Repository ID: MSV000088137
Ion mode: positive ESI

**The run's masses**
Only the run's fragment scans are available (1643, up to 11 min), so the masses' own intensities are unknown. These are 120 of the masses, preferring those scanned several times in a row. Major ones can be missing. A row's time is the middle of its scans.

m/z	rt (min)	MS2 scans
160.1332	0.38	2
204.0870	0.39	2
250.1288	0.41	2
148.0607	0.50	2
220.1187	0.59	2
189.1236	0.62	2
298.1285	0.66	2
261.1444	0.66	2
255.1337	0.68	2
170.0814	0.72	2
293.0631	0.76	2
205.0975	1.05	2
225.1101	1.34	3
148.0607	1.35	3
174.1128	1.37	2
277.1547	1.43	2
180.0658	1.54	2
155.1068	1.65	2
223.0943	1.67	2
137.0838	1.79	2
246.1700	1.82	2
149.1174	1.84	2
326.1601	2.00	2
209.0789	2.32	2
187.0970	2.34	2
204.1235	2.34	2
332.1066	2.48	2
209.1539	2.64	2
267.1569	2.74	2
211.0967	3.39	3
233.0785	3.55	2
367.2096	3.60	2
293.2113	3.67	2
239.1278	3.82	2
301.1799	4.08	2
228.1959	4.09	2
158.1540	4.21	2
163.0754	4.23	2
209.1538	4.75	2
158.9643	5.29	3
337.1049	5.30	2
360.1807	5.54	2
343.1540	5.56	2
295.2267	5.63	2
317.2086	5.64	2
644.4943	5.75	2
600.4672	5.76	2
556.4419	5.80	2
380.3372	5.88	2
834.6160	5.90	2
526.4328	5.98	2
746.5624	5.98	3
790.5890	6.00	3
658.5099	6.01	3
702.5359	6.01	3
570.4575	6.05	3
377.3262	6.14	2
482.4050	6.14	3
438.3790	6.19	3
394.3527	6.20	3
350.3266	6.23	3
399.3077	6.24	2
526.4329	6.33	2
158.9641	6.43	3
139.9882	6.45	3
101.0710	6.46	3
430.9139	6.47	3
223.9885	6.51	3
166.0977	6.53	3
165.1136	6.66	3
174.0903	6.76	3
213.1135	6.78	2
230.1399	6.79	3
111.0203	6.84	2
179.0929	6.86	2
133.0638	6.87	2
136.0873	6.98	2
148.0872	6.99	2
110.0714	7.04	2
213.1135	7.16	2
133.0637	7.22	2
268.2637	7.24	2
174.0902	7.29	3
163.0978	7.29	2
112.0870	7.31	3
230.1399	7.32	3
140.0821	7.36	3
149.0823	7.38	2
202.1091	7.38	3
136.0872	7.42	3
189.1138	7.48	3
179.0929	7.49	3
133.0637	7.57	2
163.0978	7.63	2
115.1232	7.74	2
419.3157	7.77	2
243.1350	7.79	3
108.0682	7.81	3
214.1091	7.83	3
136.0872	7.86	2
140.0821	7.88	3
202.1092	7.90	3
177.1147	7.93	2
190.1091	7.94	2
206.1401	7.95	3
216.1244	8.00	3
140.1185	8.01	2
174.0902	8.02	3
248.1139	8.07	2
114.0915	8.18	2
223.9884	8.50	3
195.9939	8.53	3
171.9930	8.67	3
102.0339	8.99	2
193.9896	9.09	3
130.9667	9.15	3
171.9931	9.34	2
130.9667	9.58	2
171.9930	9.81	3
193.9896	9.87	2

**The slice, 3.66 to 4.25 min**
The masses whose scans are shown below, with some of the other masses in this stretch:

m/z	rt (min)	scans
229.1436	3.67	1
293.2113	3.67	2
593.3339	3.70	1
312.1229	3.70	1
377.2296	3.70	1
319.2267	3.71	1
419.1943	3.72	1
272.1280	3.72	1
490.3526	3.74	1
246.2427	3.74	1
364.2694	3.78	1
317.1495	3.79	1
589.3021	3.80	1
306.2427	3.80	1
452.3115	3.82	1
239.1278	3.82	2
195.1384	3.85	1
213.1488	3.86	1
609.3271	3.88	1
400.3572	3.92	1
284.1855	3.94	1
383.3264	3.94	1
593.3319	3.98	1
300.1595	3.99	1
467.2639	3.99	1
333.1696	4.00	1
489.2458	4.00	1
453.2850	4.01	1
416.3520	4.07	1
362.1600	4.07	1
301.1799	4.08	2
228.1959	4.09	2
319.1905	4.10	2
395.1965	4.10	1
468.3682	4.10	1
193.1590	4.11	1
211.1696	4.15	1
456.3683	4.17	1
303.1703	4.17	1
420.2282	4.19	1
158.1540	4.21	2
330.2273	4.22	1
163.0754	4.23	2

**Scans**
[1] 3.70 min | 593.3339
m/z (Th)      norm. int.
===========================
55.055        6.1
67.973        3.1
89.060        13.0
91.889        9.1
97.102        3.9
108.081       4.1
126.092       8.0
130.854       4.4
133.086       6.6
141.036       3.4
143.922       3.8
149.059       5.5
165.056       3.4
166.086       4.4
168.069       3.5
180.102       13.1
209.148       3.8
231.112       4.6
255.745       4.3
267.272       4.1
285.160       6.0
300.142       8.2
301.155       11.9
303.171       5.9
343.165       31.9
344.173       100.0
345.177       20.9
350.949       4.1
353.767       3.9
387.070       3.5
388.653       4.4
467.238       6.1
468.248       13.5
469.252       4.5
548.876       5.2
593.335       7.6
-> Likely formula C33H44N4O6 ([M+H]+, ion C33H45N4O6+). (p = 0.88). Class: Tetrapyrroles and derivatives.
Ranked candidates for C33H44N4O6 [M+H]+: 46% Urobilinogen, CCC1=C(C)C(Cc2[nH]c(Cc3[nH]c(CC4NC(=O)C(C)=C4CC)c(C)c3CCC(=O)O)c(CCC(=O)O)c2C)NC1=O | 54% other
Peaks: m/z 593.335 precursor | m/z 344.173 C19H24N2O4+• | m/z 343.165 C19H23N2O4+ | m/z 303.171 C17H23N2O3+ | m/z 301.155 C17H21N2O3+ | m/z 285.160 C17H21N2O2+ | m/z 231.112 C13H15N2O2+ | m/z 180.102 C10H14NO2+ | m/z 166.086 C9H12NO2+ | m/z 149.059 C9H9O2+ | m/z 126.092 C7H12NO+ | m/z 108.081 C7H10N+ | m/z 55.055 C4H7+

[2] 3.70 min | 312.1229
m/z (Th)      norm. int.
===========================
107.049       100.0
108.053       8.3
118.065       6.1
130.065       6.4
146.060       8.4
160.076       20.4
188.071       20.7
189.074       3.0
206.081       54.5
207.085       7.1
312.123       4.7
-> Likely formula C18H17NO4 ([M+H]+, ion C18H18NO4+). (p = 0.94). Class: Indoles and derivatives.
Peaks: m/z 312.123 precursor | m/z 206.081 C11H12NO3+ (C7H6O lost) | m/z 188.071 C11H10NO2+ (C7H8O2 lost) | m/z 160.076 C10H10NO+ (C8H8O3 lost) | m/z 146.060 C9H8NO+ (C9H10O3 lost) | m/z 130.065 C9H8N+ (C9H10O4 lost) | m/z 118.065 C8H8N+ (C10H10O4 lost) | m/z 107.049 C7H7O+

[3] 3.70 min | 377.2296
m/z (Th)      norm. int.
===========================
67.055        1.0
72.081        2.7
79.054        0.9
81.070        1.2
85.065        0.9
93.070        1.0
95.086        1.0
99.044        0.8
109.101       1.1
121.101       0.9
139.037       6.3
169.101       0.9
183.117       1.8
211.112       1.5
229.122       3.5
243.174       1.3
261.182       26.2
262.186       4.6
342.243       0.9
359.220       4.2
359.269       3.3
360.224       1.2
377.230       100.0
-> Likely formula C20H34O5 ([M+Na]+, ion C20H34NaO5+). (p = 0.92).
Peaks: m/z 377.230 precursor | m/z 359.220 C20H32NaO4+ (H2O lost) | m/z 261.182 C15H26NaO2+ (C5H8O3 lost) | m/z 243.174 C17H23O+ | m/z 183.117 C14H15+ | m/z 139.037 C5H8NaO3+ | m/z 109.101 C8H13+ | m/z 81.070 C6H9+

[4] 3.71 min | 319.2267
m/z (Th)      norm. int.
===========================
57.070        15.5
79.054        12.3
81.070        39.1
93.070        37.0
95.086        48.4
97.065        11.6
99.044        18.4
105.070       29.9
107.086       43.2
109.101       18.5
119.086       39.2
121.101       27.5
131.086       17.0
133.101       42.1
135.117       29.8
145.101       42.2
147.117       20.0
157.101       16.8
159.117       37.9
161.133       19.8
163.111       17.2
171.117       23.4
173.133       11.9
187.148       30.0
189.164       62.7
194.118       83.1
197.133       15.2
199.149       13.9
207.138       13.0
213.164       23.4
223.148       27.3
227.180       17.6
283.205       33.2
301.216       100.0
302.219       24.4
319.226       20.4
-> The ion is C20H31O3+. (p = 0.99).
Peaks: m/z 319.226 precursor | m/z 301.216 C20H29O2+ (H2O lost) | m/z 283.205 C20H27O+ (2 H2O lost) | m/z 227.180 C17H23+ (C3H8O3 lost) | m/z 223.148 C17H19+ | m/z 213.164 C16H21+ (C4H10O3 lost) | m/z 207.138 C13H19O2+ (C7H12O lost) | m/z 199.149 C15H19+ (C5H12O3 lost) | m/z 189.164 C14H21+ (C6H10O3 lost) | m/z 187.148 C14H19+ (C6H12O3 lost) | m/z 173.133 C13H17+ (C7H14O3 lost) | m/z 171.117 C13H15+ (C7H16O3 lost) | m/z 163.111 C11H15O+ (C9H16O2 lost) | m/z 161.133 C12H17+ (C8H14O3 lost) | m/z 159.117 C12H15+ (C8H16O3 lost) | m/z 157.101 C12H13+ (C8H18O3 lost) | m/z 147.117 C11H15+ (C9H16O3 lost) | m/z 145.101 C11H13+ (C9H18O3 lost) | m/z 135.117 C10H15+ (C10H16O3 lost) | m/z 133.101 C10H13+ (C10H18O3 lost) | m/z 131.086 C10H11+ (C10H20O3 lost) | m/z 121.101 C9H13+ (C11H18O3 lost) | m/z 119.086 C9H11+ | m/z 109.101 C8H13+ | m/z 107.086 C8H11+ | m/z 105.070 C8H9+ | m/z 99.044 C5H7O2+ | m/z 97.065 C6H9O+ | m/z 95.086 C7H11+ | m/z 93.070 C7H9+ | m/z 81.070 C6H9+ | m/z 79.054 C6H7+ | m/z 57.070 C4H9+

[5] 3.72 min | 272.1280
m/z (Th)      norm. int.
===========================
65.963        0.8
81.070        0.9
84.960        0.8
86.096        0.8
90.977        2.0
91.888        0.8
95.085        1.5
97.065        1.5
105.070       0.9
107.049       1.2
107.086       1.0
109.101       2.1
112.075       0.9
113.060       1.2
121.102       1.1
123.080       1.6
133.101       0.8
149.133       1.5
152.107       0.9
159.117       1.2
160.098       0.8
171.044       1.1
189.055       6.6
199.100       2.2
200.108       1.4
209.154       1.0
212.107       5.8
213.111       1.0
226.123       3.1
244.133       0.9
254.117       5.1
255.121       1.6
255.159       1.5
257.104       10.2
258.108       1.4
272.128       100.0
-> Likely formula C16H17NO3 ([M+H]+, ion C16H18NO3+). (p = 0.82).
Peaks: m/z 272.128 precursor | m/z 257.104 C15H15NO3+• | m/z 254.117 C16H16NO2+ (H2O lost) | m/z 244.133 C15H18NO2+ (CO lost) | m/z 226.123 C15H16NO+ (CH2O2 lost) | m/z 212.107 C14H14NO+ (C2H4O2 lost) | m/z 200.108 C13H14NO+ (C3H4O2 lost) | m/z 199.100 C13H13NO+• | m/z 189.055 C11H9O3+ (C5H9N lost) | m/z 171.044 C11H7O2+ (C5H11NO lost) | m/z 159.117 C12H15+ (C4H3NO3 lost) | m/z 152.107 C9H14NO+ (C7H4O2 lost) | m/z 133.101 C10H13+ (C6H5NO3 lost) | m/z 123.080 C8H11O+ (C8H7NO2 lost) | m/z 121.102 C9H13+ (C7H5NO3 lost) | m/z 113.060 C6H9O2+ (C10H9NO lost) | m/z 112.075 C6H10NO+ (C10H8O2 lost) | m/z 109.101 C8H13+ (C8H5NO3 lost) | m/z 107.086 C8H11+ (C8H7NO3 lost) | m/z 107.049 C7H7O+ (C9H11NO2 lost) | m/z 105.070 C8H9+ (C8H9NO3 lost) | m/z 97.065 C6H9O+ (C10H9NO2 lost) | m/z 95.085 C7H11+ (C9H7NO3 lost) | m/z 86.096 C5H12N+ (C11H6O3 lost) | m/z 81.070 C6H9+ (C10H9NO3 lost)

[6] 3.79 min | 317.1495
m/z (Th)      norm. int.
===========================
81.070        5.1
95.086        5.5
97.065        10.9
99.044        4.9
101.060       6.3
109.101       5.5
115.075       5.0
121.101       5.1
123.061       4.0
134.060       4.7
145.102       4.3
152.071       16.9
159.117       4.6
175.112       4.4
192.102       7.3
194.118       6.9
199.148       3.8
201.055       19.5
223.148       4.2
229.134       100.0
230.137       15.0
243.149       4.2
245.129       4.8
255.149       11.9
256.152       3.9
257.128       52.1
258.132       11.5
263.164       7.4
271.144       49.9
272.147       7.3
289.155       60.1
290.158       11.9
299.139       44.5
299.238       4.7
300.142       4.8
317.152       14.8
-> Likely formula C17H20N2O4 ([M+H]+, ion C17H21N2O4+). (p = 0.81).
Ranked candidates for C17H20N2O4 [M+H]+: 11% CCC1=C(C)C(=O)NC1=Cc1[nH]c(C=O)c(CCC(=O)O)c1C (in silico) | 5% CCC1=C(C)C(=Cc2[nH]c(C=O)c(CCC(=O)O)c2C)NC1=O (in silico) | 84% other
Peaks: m/z 317.152 precursor | m/z 299.139 C17H19N2O3+ (H2O lost) | m/z 289.155 C16H21N2O3+ (CO lost) | m/z 271.144 C16H19N2O2+ (CH2O2 lost) | m/z 257.128 C15H17N2O2+ (C2H4O2 lost) | m/z 255.149 C16H19N2O+ (CH2O3 lost) | m/z 245.129 C14H17N2O2+ (C3H4O2 lost) | m/z 243.149 C15H19N2O+ (C2H2O3 lost) | m/z 229.134 C14H17N2O+ (C3H4O3 lost) | m/z 201.055 C12H9O3+ (C5H12N2O lost) | m/z 194.118 C11H16NO2+ (C6H5NO2 lost) | m/z 192.102 C11H14NO2+ (C6H7NO2 lost) | m/z 175.112 C12H15O+ (C5H6N2O3 lost) | m/z 159.117 C12H15+ (C5H6N2O4 lost) | m/z 152.071 C8H10NO2+ (C9H11NO2 lost) | m/z 145.102 C11H13+ (C6H8N2O4 lost) | m/z 134.060 C8H8NO+ (C9H13NO3 lost) | m/z 121.101 C9H13+ (C8H8N2O4 lost) | m/z 115.075 C6H11O2+ | m/z 109.101 C8H13+ | m/z 101.060 C5H9O2+ | m/z 99.044 C5H7O2+ | m/z 97.065 C6H9O+ | m/z 95.086 C7H11+ | m/z 81.070 C6H9+

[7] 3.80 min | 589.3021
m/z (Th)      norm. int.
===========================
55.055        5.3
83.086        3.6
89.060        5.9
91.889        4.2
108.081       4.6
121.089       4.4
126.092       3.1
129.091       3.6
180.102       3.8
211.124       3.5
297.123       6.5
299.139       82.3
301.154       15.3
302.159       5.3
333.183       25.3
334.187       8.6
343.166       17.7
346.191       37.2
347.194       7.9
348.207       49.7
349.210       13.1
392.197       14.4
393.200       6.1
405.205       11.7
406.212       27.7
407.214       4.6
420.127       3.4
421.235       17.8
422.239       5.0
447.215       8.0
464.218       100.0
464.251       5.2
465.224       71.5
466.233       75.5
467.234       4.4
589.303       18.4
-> Likely formula C33H40N4O6 ([M+H]+, ion C33H41N4O6+). (p = 0.97).
Peaks: m/z 589.303 precursor | m/z 466.233 C26H32N3O5+ (C7H9NO lost) | m/z 464.218 C26H30N3O5+ (C7H11NO lost) | m/z 421.235 C22H33N2O6+ (C11H8N2 lost) | m/z 406.212 C24H28N3O3+ (C9H13NO3 lost) | m/z 392.197 C23H26N3O3+ (C10H15NO3 lost) | m/z 348.207 C22H26N3O+ | m/z 346.191 C22H24N3O+ | m/z 343.166 C19H23N2O4+ | m/z 333.183 C21H23N3O+• | m/z 301.154 C17H21N2O3+ | m/z 299.139 C17H19N2O3+ | m/z 297.123 C17H17N2O3+ | m/z 108.081 C7H10N+ | m/z 55.055 C4H7+

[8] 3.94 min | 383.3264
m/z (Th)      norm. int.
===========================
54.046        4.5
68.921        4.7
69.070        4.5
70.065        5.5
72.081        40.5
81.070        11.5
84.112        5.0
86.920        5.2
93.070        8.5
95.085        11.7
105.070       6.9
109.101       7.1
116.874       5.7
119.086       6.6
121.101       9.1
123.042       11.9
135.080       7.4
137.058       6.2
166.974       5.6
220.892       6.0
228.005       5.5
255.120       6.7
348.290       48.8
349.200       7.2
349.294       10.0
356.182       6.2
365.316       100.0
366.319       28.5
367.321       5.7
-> Likely formula C22H42N2O3 ([M+H]+, ion C22H43N2O3+). (p = 0.87).
Peaks: m/z 365.316 C22H41N2O2+ (H2O lost) | m/z 348.290 C22H38NO2+ (H2O + NH3 lost) | m/z 135.080 C9H11O+ | m/z 121.101 C9H13+ | m/z 119.086 C9H11+ | m/z 109.101 C8H13+ | m/z 105.070 C8H9+ | m/z 95.085 C7H11+ | m/z 93.070 C7H9+ | m/z 81.070 C6H9+ | m/z 72.081 C4H10N+ | m/z 70.065 C4H8N+ | m/z 69.070 C5H9+

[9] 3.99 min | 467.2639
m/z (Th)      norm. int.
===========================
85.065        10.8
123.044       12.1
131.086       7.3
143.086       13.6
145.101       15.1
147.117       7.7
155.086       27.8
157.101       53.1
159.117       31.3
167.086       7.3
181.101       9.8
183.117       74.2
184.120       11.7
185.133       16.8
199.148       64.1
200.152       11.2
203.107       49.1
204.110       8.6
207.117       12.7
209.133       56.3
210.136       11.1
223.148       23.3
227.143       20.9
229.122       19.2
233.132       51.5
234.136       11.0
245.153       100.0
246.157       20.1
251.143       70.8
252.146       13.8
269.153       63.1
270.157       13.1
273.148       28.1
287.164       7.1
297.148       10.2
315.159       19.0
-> Likely formula C25H38O8 ([M+H]+, ion C25H39O8+). (p = 0.96).
Peaks: m/z 287.164 C18H23O3+ (C7H16O5 lost) | m/z 273.148 C17H21O3+ (C8H18O5 lost) | m/z 251.143 C18H19O+ | m/z 245.153 C16H21O2+ | m/z 233.132 C18H17+ | m/z 229.122 C15H17O2+ | m/z 227.143 C16H19O+ | m/z 223.148 C17H19+ | m/z 209.133 C16H17+ | m/z 207.117 C16H15+ | m/z 203.107 C13H15O2+ | m/z 199.148 C15H19+ | m/z 185.133 C14H17+ | m/z 183.117 C14H15+ | m/z 181.101 C14H13+ | m/z 167.086 C13H11+ | m/z 159.117 C12H15+ | m/z 157.101 C12H13+ | m/z 155.086 C12H11+ | m/z 147.117 C11H15+ | m/z 145.101 C11H13+ | m/z 143.086 C11H11+ | m/z 131.086 C10H11+ | m/z 123.044 C7H7O2+ | m/z 85.065 C5H9O+

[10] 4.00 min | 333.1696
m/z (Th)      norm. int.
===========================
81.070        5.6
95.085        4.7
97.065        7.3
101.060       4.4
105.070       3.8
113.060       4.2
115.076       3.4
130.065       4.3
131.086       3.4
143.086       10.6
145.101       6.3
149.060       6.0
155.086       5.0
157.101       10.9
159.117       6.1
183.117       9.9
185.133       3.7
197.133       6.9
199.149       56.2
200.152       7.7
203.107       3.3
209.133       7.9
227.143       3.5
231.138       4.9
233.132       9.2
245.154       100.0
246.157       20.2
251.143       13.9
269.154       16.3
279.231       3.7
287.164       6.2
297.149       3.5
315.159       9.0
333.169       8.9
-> The ion is C19H25O5+. (p = 0.99).
Peaks: m/z 333.169 precursor | m/z 315.159 C19H23O4+ (H2O lost) | m/z 287.164 C18H23O3+ (CH2O2 lost) | m/z 269.154 C18H21O2+ (CH2O2 + H2O lost) | m/z 251.143 C18H19O+ | m/z 245.154 C16H21O2+ (C3H4O3 lost) | m/z 233.132 C18H17+ | m/z 231.138 C15H19O2+ (C4H6O3 lost) | m/z 209.133 C16H17+ (C3H8O5 lost) | m/z 199.149 C15H19+ (C4H6O5 lost) | m/z 197.133 C15H17+ (C4H8O5 lost) | m/z 183.117 C14H15+ (C5H10O5 lost) | m/z 159.117 C12H15+ (C7H10O5 lost) | m/z 157.101 C12H13+ (C7H12O5 lost) | m/z 155.086 C12H11+ (C7H14O5 lost) | m/z 149.060 C9H9O2+ (C10H16O3 lost) | m/z 145.101 C11H13+ (C8H12O5 lost) | m/z 143.086 C11H11+ (C8H14O5 lost) | m/z 113.060 C6H9O2+ | m/z 101.060 C5H9O2+ | m/z 97.065 C6H9O+ | m/z 95.085 C7H11+ | m/z 81.070 C6H9+

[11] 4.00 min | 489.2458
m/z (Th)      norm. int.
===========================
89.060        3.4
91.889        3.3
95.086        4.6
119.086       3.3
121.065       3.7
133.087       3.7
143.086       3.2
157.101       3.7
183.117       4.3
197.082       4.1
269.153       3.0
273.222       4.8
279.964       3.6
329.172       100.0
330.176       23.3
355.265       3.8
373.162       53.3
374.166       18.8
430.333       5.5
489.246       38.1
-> Elutes with scan 9, and together they fit one molecule, C25H38O8, as [M+H]+ there and [M+Na]+ here. The ion is then C25H38NaO8+.
Ranked candidates for C25H38O8 [M+Na]+: 23% CCC(C)(C)C(=O)OC1CC(C(=O)O)C=C2C=CC(C)C(CCC(O)CC(O)CC(=O)O)C21 | 77% other
Peaks: m/z 489.246 precursor | m/z 373.162 C19H26NaO6+ (C6H12O2 lost) | m/z 329.172 C18H26NaO4+ (C7H12O4 lost) | m/z 273.222 C19H29O+ | m/z 197.082 C10H13O4+ | m/z 183.117 C14H15+ | m/z 95.086 C7H11+

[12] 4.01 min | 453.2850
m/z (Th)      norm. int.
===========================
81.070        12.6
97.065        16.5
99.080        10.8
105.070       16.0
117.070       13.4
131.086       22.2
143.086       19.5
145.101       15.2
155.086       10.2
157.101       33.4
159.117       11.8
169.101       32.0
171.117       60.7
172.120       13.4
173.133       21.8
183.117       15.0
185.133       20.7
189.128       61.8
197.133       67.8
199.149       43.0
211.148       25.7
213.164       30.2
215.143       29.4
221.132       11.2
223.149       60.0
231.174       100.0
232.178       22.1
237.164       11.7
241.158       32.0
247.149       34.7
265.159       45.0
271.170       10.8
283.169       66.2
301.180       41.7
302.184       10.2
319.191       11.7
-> Likely formula C25H40O7 ([M+H]+, ion C25H41O7+). (p = 0.96).
Ranked candidates for C25H40O7 [M+H]+: 20% CCC(C)(C)C(=O)OC1CC(CO)C=C2C=CC(C)C(CCC(O)CC(O)CC(=O)O)C21 | 9% CCC(C)(C)C(=O)OC1CC(C)C(O)C2=CC(O)C(C)C(CCC3CC(O)CC(=O)O3)C21 | 71% other
Peaks: m/z 319.191 C19H27O4+ (C6H14O3 lost) | m/z 247.149 C19H19+ | m/z 241.158 C17H21O+ | m/z 237.164 C18H21+ | m/z 231.174 C16H23O+ | m/z 223.149 C17H19+ | m/z 221.132 C17H17+ | m/z 215.143 C15H19O+ | m/z 213.164 C16H21+ | m/z 211.148 C16H19+ | m/z 199.149 C15H19+ | m/z 197.133 C15H17+ | m/z 189.128 C13H17O+ | m/z 185.133 C14H17+ | m/z 183.117 C14H15+ | m/z 173.133 C13H17+ | m/z 171.117 C13H15+ | m/z 169.101 C13H13+ | m/z 159.117 C12H15+ | m/z 157.101 C12H13+ | m/z 155.086 C12H11+ | m/z 145.101 C11H13+ | m/z 143.086 C11H11+ | m/z 131.086 C10H11+ | m/z 117.070 C9H9+ | m/z 105.070 C8H9+ | m/z 99.080 C6H11O+ | m/z 97.065 C6H9O+ | m/z 81.070 C6H9+

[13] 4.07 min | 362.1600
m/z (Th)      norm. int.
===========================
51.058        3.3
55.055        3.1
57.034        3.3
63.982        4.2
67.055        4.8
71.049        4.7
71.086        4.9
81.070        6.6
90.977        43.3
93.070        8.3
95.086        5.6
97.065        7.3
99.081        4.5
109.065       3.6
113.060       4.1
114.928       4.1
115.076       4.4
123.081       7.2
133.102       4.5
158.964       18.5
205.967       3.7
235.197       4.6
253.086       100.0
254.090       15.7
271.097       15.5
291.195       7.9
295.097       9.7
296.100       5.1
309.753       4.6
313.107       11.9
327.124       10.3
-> Best ion formula, uncertain: C19H24NO6+. (p = 0.78).
Peaks: m/z 327.124 C19H19O5+ (H2O + NH3 lost) | m/z 313.107 C18H17O5+ | m/z 295.097 C18H15O4+ | m/z 271.097 C16H15O4+ (C3H9NO2 lost) | m/z 253.086 C16H13O3+ | m/z 133.102 C10H13+ | m/z 123.081 C8H11O+ | m/z 115.076 C6H11O2+ | m/z 113.060 C6H9O2+ | m/z 99.081 C6H11O+ | m/z 97.065 C6H9O+ | m/z 95.086 C7H11+ | m/z 93.070 C7H9+ | m/z 81.070 C6H9+ | m/z 71.086 C5H11+ | m/z 71.049 C4H7O+ | m/z 67.055 C5H7+

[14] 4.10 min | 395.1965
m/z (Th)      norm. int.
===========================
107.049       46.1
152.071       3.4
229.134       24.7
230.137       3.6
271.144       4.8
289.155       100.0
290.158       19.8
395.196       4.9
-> Likely formula C23H26N2O4 ([M+H]+, ion C23H27N2O4+). (p = 0.98).
Peaks: m/z 395.196 precursor | m/z 289.155 C16H21N2O3+ (C7H6O lost) | m/z 271.144 C16H19N2O2+ (C7H8O2 lost) | m/z 229.134 C14H17N2O+ (C9H10O3 lost) | m/z 107.049 C7H7O+

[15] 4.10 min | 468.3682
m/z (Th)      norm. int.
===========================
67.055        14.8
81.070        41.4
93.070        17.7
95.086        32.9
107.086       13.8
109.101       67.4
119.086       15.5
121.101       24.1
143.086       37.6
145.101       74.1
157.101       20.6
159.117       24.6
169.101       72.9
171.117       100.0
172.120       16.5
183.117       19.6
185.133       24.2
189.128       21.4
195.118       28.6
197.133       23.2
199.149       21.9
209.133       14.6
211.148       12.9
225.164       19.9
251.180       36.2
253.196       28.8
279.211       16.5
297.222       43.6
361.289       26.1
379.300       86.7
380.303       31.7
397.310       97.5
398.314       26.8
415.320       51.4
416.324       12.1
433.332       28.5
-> Likely formula C27H46O5 ([M+NH4]+, ion C27H50NO5+). (p = 0.93).
Peaks: m/z 433.332 C27H45O4+ (H2O + NH3 lost) | m/z 415.320 C27H43O3+ (2 H2O + NH3 lost) | m/z 397.310 C27H41O2+ | m/z 379.300 C27H39O+ | m/z 253.196 C19H25+ | m/z 251.180 C19H23+ | m/z 225.164 C17H21+ | m/z 211.148 C16H19+ | m/z 209.133 C16H17+ | m/z 199.149 C15H19+ | m/z 197.133 C15H17+ | m/z 195.118 C15H15+ | m/z 189.128 C13H17O+ | m/z 185.133 C14H17+ | m/z 183.117 C14H15+ | m/z 171.117 C13H15+ | m/z 169.101 C13H13+ | m/z 159.117 C12H15+ | m/z 157.101 C12H13+ | m/z 145.101 C11H13+ | m/z 143.086 C11H11+ | m/z 121.101 C9H13+ | m/z 119.086 C9H11+ | m/z 109.101 C8H13+ | m/z 107.086 C8H11+ | m/z 95.086 C7H11+ | m/z 93.070 C7H9+ | m/z 81.070 C6H9+ | m/z 67.055 C5H7+

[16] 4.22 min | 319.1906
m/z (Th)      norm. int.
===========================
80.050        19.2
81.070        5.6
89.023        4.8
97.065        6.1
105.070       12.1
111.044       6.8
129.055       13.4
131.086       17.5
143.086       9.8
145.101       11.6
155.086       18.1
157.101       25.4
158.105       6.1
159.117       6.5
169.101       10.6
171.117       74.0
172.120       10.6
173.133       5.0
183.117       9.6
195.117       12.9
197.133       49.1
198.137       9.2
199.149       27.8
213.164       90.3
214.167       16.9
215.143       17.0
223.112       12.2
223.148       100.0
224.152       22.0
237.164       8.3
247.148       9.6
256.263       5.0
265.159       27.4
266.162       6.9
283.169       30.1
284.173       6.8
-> Level 3: related to the [M+H]+ ion of Compactin diol lactone, CC1C=CC2=CCCC(O)C2C1CCC1CC(O)CC(=O)O1, with +C (+12.0000 Da). Ion C19H27O4+, neutral C19H26O4. The scaffold is a hypothesis.
Peaks: m/z 283.169 C19H23O2+ (2 H2O lost) | m/z 265.159 C19H21O+ (3 H2O lost) | m/z 247.148 C19H19+ | m/z 237.164 C18H21+ | m/z 223.148 C17H19+ | m/z 223.112 C16H15O+ | m/z 215.143 C15H19O+ (C4H8O3 lost) | m/z 213.164 C16H21+ (C3H6O4 lost) | m/z 199.149 C15H19+ (C4H8O4 lost) | m/z 197.133 C15H17+ (C4H10O4 lost) | m/z 183.117 C14H15+ (C5H12O4 lost) | m/z 173.133 C13H17+ (C6H10O4 lost) | m/z 171.117 C13H15+ (C6H12O4 lost) | m/z 169.101 C13H13+ (C6H14O4 lost) | m/z 159.117 C12H15+ (C7H12O4 lost) | m/z 157.101 C12H13+ (C7H14O4 lost) | m/z 155.086 C12H11+ (C7H16O4 lost) | m/z 145.101 C11H13+ (C8H14O4 lost) | m/z 143.086 C11H11+ (C8H16O4 lost) | m/z 131.086 C10H11+ (C9H16O4 lost) | m/z 105.070 C8H9+

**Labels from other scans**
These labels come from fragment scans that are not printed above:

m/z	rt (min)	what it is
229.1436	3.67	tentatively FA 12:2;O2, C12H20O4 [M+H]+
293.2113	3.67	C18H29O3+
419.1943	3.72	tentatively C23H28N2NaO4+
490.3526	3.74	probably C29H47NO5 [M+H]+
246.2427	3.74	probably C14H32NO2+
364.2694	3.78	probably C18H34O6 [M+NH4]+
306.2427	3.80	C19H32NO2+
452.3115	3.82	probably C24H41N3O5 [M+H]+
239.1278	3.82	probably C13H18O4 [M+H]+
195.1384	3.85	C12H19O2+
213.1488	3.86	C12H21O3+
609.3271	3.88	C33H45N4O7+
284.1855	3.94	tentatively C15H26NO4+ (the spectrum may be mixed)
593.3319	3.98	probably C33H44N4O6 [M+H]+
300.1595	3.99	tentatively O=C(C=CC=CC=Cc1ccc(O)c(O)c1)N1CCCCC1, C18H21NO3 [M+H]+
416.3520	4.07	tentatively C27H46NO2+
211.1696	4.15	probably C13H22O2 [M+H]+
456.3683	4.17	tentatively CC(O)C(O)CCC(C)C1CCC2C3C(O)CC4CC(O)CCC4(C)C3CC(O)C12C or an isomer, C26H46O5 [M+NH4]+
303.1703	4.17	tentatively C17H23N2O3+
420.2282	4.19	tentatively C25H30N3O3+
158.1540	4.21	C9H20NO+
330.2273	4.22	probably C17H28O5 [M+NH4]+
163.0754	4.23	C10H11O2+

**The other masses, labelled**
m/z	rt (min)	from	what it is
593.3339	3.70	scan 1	probably C33H44N4O6 [M+H]+
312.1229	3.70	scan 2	probably C18H17NO4 [M+H]+
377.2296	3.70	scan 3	probably C20H34O5 [M+Na]+
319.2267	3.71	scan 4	C20H31O3+
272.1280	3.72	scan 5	probably C16H17NO3 [M+H]+
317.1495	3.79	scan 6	probably C17H20N2O4 [M+H]+
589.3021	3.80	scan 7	probably C33H40N4O6 [M+H]+
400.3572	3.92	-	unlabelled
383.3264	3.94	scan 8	probably C22H42N2O3 [M+H]+
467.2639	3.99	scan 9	probably C25H38O8 [M+H]+
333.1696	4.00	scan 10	C19H25O5+
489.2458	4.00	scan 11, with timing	probably [M+Na]+ of the molecule that gives 467.2639 (C25H38O8)
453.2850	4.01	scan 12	probably C25H40O7 [M+H]+
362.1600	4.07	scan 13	tentatively C19H24NO6+
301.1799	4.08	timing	probably [M+H-H2O]+ of the molecule that gives 319.1905 (C19H26O4)
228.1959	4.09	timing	probably [M+NH4]+ of the molecule that gives 211.1696 (C13H22O2)
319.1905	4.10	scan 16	probably C19H26O4 [M+H]+
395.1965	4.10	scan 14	probably C23H26N2O4 [M+H]+
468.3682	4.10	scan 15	probably C27H46O5 [M+NH4]+
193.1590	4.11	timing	probably [M+H-H2O]+ of the molecule that gives 211.1696 (C13H22O2)

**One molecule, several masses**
- At 3.99 min, 2 masses probably come from one molecule, C25H38O8: 467.2639 [M+H]+ and 489.2458 [M+Na]+.
- At 4.10 min, 2 masses probably come from one molecule, C19H26O4: 319.1905 [M+H]+ and 301.1799 [M+H-H2O]+.
- At 4.15 min, 3 masses probably come from one molecule, C13H22O2: 211.1696 [M+H]+, 228.1959 [M+NH4]+ and 193.1590 [M+H-H2O]+.